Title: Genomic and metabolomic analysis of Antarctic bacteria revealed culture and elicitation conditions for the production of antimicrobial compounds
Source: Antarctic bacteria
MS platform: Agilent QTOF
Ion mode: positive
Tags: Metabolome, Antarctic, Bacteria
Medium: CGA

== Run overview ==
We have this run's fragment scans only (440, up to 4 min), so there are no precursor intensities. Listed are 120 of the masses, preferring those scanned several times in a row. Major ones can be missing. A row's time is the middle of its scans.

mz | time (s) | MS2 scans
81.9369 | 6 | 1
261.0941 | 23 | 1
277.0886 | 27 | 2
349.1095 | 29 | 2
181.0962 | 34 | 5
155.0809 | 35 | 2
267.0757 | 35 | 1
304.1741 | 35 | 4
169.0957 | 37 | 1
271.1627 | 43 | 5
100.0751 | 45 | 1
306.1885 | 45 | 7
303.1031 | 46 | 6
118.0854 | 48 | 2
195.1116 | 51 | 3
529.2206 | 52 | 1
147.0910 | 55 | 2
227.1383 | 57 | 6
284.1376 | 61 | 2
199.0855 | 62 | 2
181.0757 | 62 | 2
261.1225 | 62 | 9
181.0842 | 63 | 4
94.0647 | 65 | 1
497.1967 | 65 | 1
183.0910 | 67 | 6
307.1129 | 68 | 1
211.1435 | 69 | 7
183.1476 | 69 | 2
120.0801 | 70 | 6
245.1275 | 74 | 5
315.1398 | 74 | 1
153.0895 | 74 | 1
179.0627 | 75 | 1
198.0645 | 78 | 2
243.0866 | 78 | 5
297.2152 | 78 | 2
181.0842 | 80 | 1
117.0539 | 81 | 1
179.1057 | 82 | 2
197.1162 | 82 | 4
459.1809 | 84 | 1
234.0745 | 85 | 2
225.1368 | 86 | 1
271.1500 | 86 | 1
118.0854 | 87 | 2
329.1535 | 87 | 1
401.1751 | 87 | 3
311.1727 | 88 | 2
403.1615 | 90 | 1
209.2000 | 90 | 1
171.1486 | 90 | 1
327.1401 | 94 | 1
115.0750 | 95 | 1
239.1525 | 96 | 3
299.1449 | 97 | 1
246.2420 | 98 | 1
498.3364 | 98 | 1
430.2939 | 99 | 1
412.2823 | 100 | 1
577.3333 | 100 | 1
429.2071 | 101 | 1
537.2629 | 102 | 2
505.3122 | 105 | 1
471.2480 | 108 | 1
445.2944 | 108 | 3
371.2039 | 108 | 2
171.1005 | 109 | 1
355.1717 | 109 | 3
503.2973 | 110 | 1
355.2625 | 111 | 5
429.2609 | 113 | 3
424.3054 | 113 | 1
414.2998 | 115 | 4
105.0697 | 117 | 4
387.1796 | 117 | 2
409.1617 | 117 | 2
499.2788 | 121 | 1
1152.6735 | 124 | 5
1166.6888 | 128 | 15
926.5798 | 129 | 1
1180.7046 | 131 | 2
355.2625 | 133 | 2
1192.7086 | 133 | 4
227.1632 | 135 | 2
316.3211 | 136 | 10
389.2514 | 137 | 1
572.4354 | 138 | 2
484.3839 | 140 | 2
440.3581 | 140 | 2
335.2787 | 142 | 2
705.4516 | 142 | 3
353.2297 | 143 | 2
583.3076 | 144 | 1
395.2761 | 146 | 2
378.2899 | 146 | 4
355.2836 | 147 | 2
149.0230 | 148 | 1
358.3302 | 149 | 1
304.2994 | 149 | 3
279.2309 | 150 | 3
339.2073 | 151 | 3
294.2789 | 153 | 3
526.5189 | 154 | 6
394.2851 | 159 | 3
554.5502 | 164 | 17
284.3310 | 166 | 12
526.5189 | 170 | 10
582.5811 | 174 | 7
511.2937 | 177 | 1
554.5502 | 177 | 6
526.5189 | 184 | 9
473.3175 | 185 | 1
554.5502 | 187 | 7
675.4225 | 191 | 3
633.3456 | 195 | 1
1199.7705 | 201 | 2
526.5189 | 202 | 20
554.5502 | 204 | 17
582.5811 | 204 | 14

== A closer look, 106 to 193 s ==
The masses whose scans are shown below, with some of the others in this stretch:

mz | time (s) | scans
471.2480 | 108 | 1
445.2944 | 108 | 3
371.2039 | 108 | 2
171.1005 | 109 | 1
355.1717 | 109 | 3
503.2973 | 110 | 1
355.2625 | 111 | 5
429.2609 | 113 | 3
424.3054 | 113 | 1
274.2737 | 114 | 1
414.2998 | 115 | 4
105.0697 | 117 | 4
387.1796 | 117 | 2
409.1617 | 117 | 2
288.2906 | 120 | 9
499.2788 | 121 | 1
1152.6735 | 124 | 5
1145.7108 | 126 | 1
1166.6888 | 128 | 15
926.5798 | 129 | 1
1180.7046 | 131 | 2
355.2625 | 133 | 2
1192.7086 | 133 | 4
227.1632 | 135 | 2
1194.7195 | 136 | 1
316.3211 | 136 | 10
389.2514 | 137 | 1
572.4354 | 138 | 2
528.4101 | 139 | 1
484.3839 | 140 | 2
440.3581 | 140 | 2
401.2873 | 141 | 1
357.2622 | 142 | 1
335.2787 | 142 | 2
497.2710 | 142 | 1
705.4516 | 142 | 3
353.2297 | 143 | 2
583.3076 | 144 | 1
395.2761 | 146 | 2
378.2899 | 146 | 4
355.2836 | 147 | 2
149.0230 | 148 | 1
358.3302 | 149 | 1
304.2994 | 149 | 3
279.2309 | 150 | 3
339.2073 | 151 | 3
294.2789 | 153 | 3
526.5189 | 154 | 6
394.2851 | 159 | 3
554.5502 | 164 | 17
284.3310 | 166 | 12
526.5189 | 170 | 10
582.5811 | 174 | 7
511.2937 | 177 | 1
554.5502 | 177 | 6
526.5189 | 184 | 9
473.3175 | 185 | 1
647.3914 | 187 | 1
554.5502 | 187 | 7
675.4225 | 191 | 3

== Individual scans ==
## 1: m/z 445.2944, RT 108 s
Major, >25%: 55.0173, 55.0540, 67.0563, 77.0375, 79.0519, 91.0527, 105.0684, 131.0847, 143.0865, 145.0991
Likely formula C27H40O5 ([M+H]+, ion C27H41O5+). Confidence 0.92.
Peaks:
145.0991 C11H13+
143.0865 C11H11+
131.0847 C10H11+
105.0684 C8H9+
91.0527 C7H7+
77.0375 C6H5+
55.0540 C4H7+
55.0173 C3H3O+

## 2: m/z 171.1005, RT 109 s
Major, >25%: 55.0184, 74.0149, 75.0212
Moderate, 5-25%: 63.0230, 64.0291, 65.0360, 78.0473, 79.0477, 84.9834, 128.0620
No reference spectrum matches. Formula candidates: C9H15O3+, score 0.58. Assuming C9H15O3+: assigned product ions: 63.0230 C5H3+, 55.0184 C3H3O+.

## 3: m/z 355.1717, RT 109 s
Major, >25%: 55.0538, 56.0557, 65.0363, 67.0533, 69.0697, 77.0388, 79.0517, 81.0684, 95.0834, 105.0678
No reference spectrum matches. Formula candidates: C16H28NaO7+, score 0.12. Low-mass fragments fit 77.0388 C6H5+, 69.0697 C5H9+, 55.0538 C4H7+.

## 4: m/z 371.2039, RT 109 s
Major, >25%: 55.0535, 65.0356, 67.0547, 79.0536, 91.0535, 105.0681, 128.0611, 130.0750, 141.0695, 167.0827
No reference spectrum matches. No formula scored well. Low-mass fragments fit 67.0547 C5H7+, 55.0535 C4H7+.

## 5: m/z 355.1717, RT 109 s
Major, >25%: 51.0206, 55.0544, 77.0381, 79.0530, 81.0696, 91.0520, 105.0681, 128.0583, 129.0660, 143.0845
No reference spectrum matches. No formula scored well. Low-mass fragments fit 55.0544 C4H7+.

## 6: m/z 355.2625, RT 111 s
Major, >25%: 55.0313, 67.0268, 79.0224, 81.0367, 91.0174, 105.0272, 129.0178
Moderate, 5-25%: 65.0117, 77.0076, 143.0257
Ion formula probably C24H35O2+. Another ion of the same compound would help confirm this. Some main peaks are unassigned, so the spectrum may be mixed.

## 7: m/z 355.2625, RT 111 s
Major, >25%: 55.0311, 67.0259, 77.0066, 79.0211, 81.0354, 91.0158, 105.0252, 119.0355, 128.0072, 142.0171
Ion formula probably C24H35O2+. Another ion of the same compound would help confirm this. Some main peaks are unassigned, so the spectrum may be mixed.

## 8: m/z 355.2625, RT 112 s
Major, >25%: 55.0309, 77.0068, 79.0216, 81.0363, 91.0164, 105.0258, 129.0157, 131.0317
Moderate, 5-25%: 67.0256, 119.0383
Ion formula probably C24H35O2+. Another ion of the same compound would help confirm this. Some main peaks are unassigned, so the spectrum may be mixed.

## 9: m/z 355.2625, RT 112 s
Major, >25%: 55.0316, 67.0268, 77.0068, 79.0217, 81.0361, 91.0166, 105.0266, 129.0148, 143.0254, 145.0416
Ion formula probably C24H35O2+. Another ion of the same compound would help confirm this. Some main peaks are unassigned, so the spectrum may be mixed.

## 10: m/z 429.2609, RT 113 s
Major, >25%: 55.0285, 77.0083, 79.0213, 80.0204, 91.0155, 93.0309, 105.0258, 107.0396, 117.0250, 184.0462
Ion formula probably C24H38NaO5+. A better scan would help confirm this. Some main peaks are unassigned, so the spectrum may be mixed.

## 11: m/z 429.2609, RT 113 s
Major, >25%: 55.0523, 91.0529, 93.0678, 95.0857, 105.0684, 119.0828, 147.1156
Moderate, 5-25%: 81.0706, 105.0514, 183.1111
Ion formula probably C26H37O5+. Some main peaks are unassigned, so the spectrum may be mixed.

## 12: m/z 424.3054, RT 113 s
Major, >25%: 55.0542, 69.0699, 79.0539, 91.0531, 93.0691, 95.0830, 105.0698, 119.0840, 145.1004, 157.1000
Level 3: related to the [M+NH4]+ ion of Limaprost, CCCCC(C)CC(O)C=CC1C(O)CC(=O)C1CCCCC=CC(=O)O, with +C2H2 (+26.0157 Da). Likely C24H38O5, observed as [M+NH4]+. The scaffold is a hypothesis.
Peaks:
157.1000 C12H13+
145.1004 C11H13+
119.0840 C9H11+
105.0698 C8H9+
93.0691 C7H9+
91.0531 C7H7+
79.0539 C6H7+
69.0699 C5H9+
55.0542 C4H7+

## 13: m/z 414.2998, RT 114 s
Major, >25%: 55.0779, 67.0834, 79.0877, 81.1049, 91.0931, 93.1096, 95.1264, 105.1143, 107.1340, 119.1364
Ion formula C26H40NO3+; adduct and structure open. A better scan would help confirm this. Some main peaks are unassigned, so the spectrum may be mixed.

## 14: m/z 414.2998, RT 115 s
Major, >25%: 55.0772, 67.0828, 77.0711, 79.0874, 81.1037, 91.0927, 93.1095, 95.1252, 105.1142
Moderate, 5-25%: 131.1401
Ion formula C26H40NO3+; adduct and structure open. A better scan would help confirm this. Some main peaks are unassigned, so the spectrum may be mixed.

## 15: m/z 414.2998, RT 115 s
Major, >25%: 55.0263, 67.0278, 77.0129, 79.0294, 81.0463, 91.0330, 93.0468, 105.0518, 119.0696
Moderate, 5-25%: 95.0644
Ion formula C26H40NO3+; adduct and structure open. A better scan would help confirm this. Some main peaks are unassigned, so the spectrum may be mixed.

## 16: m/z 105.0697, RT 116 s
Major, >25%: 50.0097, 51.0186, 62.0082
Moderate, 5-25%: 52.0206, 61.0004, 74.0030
Ion formula C8H9+; adduct and structure open. Some main peaks are unassigned, so the spectrum may be mixed.

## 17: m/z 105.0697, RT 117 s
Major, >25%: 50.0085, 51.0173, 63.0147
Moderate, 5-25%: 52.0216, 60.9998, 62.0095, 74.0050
Ion formula C8H9+; adduct and structure open. Some main peaks are unassigned, so the spectrum may be mixed.

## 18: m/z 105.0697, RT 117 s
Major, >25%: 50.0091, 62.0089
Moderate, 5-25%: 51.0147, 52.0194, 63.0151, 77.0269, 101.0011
Ion formula C8H9+; adduct and structure open. Some main peaks are unassigned, so the spectrum may be mixed.

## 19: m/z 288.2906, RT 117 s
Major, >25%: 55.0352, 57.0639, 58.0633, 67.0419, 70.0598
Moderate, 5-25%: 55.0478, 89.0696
Ion formula C17H38NO2+; adduct and structure open. A better scan would help confirm this. Some main peaks are unassigned, so the spectrum may be mixed.

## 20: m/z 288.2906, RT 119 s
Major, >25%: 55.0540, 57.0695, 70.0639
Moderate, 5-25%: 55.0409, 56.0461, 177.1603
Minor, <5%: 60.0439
Ion formula probably C17H38NO2+. Confidence 0.72.
Peaks:
57.0695 C4H9+
55.0540 C4H7+

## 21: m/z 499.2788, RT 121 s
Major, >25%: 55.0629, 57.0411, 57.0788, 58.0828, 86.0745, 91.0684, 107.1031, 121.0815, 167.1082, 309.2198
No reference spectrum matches. No formula scored well.

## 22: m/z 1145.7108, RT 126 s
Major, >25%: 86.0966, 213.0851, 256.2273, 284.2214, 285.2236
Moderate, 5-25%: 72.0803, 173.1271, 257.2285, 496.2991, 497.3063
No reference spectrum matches. No formula scored well. Low-mass fragments fit 86.0966 C5H12N+, 72.0803 C4H10N+.

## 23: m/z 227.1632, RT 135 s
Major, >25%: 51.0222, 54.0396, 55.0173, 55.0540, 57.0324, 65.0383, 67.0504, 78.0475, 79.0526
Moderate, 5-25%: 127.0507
Ion formula probably C13H23O3+. Confidence 0.59.
Peaks:
79.0526 C6H7+
65.0383 C5H5+
57.0324 C3H5O+
55.0540 C4H7+
55.0173 C3H3O+
51.0222 C4H3+
Structure candidates for C13H22O3 [M+H]+, most likely first:
8-ethenoxyoctyl prop-2-enoate, C=COCCCCCCCCOC(=O)C=C (17%)
other (83%)

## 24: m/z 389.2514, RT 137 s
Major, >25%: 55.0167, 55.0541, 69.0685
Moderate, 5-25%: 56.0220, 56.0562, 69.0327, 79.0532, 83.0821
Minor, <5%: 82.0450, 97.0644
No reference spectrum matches. No formula scored well. Low-mass fragments fit 69.0685 C5H9+, 55.0541 C4H7+, 55.0167 C3H3O+.

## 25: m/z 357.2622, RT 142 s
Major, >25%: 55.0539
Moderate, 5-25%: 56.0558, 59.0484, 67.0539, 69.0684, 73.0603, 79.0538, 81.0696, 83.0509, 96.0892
Likely formula C20H36O5 ([M+H]+, ion C20H37O5+). Confidence 0.90.
Peaks:
81.0696 C6H9+
79.0538 C6H7+
69.0684 C5H9+
67.0539 C5H7+
59.0484 C3H7O+
55.0539 C4H7+

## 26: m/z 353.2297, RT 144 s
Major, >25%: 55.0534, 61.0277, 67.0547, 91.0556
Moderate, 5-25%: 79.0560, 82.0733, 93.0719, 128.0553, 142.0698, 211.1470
Ion formula probably C20H33O5+.

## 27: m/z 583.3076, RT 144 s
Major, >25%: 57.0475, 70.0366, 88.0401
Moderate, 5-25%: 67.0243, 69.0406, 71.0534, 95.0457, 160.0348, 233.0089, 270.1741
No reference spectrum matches. No formula scored well. Low-mass fragments fit 88.0401 C3H6NO2+.

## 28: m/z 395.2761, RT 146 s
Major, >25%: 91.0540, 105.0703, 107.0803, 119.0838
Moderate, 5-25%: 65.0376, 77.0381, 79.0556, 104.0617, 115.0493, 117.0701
Ion formula probably C23H39O5+. A better scan would help confirm this. Confidence 0.78.
Peaks:
119.0838 C9H11+
117.0701 C9H9+
105.0703 C8H9+
91.0540 C7H7+
77.0381 C6H5+
65.0376 C5H5+
Structure candidates for C23H38O5 [M+H]+, most likely first:
Gemeprost, CCCCC(C)(C)C(O)C=CC1C(O)CC(=O)C1CCCCC=CC(=O)OC (26%)
other (74%)

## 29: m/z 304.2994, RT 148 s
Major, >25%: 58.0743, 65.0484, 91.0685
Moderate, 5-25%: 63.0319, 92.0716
Ion formula C21H38N+; adduct and structure open. Some main peaks are unassigned, so the spectrum may be mixed.

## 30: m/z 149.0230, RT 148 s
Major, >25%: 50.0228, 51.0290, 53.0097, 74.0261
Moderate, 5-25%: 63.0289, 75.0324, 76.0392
Ion formula probably C8H5O3+. Some main peaks are unassigned, so the spectrum may be mixed.

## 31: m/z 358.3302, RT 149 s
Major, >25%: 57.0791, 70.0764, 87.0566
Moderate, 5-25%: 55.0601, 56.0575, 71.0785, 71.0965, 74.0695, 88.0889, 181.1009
Ion formula probably C21H44NO3+. A better scan would help confirm this. Some main peaks are unassigned, so the spectrum may be mixed.

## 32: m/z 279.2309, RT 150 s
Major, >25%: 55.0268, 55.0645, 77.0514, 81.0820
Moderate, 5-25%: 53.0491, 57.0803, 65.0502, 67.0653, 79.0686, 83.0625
Ion formula C18H31O2+; adduct and structure open. A better scan would help confirm this. Some main peaks are unassigned, so the spectrum may be mixed.

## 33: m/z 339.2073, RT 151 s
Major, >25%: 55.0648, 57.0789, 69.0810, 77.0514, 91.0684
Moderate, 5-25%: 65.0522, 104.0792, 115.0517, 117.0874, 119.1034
Ion formula probably C21H27N2O2+. A better scan would help confirm this. Some main peaks are unassigned, so the spectrum may be mixed.

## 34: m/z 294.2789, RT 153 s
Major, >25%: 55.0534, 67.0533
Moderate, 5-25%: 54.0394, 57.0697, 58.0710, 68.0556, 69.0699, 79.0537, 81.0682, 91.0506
Ion formula C19H36NO+; adduct and structure open. Confidence 1.00.
Peaks:
81.0682 C6H9+
79.0537 C6H7+
69.0699 C5H9+
67.0533 C5H7+
57.0697 C4H9+
55.0534 C4H7+

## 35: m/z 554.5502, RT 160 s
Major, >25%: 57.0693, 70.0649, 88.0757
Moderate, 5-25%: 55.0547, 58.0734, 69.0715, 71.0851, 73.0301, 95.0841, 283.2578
Ion formula probably C35H72NO3+. Confidence 0.88.
Peaks:
95.0841 C7H11+
71.0851 C5H11+
57.0693 C4H9+
55.0547 C4H7+

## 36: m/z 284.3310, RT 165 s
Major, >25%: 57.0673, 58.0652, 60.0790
Likely cetrimonium, CCCCCCCCCCCCCCCC[N+](C)(C)C or a close isomer (C19H42N, [M]+). Confidence 0.89. Likely class: Organonitrogen compounds.
Peaks:
60.0790 C3H10N+
58.0652 C3H8N+

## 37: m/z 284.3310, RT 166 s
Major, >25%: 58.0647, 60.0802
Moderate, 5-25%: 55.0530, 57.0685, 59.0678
Likely cetrimonium, CCCCCCCCCCCCCCCC[N+](C)(C)C or a close isomer (C19H42N, [M]+). Confidence 0.89. Likely class: Organonitrogen compounds.
Peaks:
60.0802 C3H10N+
58.0647 C3H8N+
57.0685 C4H9+
55.0530 C4H7+

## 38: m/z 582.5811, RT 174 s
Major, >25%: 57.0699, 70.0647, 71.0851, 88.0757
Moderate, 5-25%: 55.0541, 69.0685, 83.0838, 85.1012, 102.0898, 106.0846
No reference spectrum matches. Formula candidates: C37H76NO3+, score 0.74. If right, neutral C37H75NO3, [M+H]+. Assuming C37H76NO3+: peaks explained: 106.0846 C4H12NO2+, 102.0898 C5H12NO+, 88.0757 C4H10NO+, 85.1012 C6H13+, 83.0838 C6H11+, 71.0851 C5H11+, 70.0647 C4H8N+, 69.0685 C5H9+, 57.0699 C4H9+, 55.0541 C4H7+.

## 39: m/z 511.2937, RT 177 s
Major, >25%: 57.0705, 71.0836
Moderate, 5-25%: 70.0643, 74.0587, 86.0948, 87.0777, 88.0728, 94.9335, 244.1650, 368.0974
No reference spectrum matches. No formula scored well. Low-mass fragments fit 86.0948 C5H12N+, 74.0587 C3H8NO+, 70.0643 C4H8N+, 57.0705 C4H9+.

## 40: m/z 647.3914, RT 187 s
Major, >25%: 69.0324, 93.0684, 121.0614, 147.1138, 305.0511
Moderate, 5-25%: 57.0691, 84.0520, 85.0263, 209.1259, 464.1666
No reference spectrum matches. No formula scored well. Low-mass fragments fit 57.0691 C4H9+.

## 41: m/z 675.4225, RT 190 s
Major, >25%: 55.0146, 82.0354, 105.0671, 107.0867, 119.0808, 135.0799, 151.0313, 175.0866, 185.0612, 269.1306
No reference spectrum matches. No formula scored well. Low-mass fragments fit 107.0867 C8H11+.

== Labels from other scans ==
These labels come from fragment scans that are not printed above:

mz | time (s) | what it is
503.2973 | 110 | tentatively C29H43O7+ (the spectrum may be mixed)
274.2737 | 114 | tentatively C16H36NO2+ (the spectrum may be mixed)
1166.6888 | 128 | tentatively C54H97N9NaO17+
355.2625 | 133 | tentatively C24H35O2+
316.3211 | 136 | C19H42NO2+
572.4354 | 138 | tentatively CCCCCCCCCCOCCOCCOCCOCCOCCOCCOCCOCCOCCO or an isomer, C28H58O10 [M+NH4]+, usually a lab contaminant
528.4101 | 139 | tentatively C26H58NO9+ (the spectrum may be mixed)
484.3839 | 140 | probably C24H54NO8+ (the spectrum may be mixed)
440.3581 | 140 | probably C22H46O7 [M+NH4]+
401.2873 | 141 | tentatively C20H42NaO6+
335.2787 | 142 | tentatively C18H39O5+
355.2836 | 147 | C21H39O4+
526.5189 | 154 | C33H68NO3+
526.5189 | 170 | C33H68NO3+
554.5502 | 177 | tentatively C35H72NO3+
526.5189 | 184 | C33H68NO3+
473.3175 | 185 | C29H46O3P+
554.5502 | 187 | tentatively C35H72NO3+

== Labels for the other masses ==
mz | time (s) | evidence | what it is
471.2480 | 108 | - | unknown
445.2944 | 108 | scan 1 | probably C27H40O5 [M+H]+
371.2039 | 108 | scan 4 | unknown
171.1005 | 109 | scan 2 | unknown
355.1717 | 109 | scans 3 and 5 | unknown
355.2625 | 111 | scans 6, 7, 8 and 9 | tentatively C24H35O2+ (the spectrum may be mixed)
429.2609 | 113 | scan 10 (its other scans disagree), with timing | probably [M+Na]+ of the molecule that gives 424.3054 (C24H38O5)
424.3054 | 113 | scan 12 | probably C24H38O5 [M+NH4]+
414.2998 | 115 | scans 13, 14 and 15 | probably C26H40NO3+ (the spectrum may be mixed)
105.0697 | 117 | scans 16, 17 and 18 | probably C8H9+ (the spectrum may be mixed)
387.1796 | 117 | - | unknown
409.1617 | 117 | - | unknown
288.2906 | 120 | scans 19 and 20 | probably C17H38NO2+ (the spectrum may be mixed)
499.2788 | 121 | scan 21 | unknown
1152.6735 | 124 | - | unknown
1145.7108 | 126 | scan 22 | unknown
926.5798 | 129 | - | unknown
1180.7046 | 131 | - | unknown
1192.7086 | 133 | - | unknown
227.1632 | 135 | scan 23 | tentatively C13H23O3+
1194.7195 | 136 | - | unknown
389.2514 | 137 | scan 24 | unknown
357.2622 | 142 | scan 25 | probably C20H36O5 [M+H]+
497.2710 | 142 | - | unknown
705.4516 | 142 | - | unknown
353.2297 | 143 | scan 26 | tentatively C20H33O5+
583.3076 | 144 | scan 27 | unknown
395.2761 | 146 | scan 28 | tentatively C23H39O5+
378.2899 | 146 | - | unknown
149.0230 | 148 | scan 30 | tentatively C8H5O3+ (the spectrum may be mixed)
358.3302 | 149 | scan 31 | tentatively C21H44NO3+ (the spectrum may be mixed)
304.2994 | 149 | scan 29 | probably C21H38N+ (the spectrum may be mixed)
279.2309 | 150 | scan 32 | probably C18H31O2+ (the spectrum may be mixed)
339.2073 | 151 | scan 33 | tentatively C21H27N2O2+ (the spectrum may be mixed)
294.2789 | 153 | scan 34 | C19H36NO+
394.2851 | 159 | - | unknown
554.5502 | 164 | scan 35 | tentatively C35H72NO3+
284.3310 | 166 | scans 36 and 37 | likely cetrimonium or an isomer, C19H42N [M]+, usually a lab contaminant
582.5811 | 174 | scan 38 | unknown
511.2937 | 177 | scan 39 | unknown
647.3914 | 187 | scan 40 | unknown
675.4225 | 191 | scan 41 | unknown

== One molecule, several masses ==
- At 113 s, 2 masses probably come from one molecule, C24H38O5: 424.3054 [M+NH4]+ and 429.2609 [M+Na]+.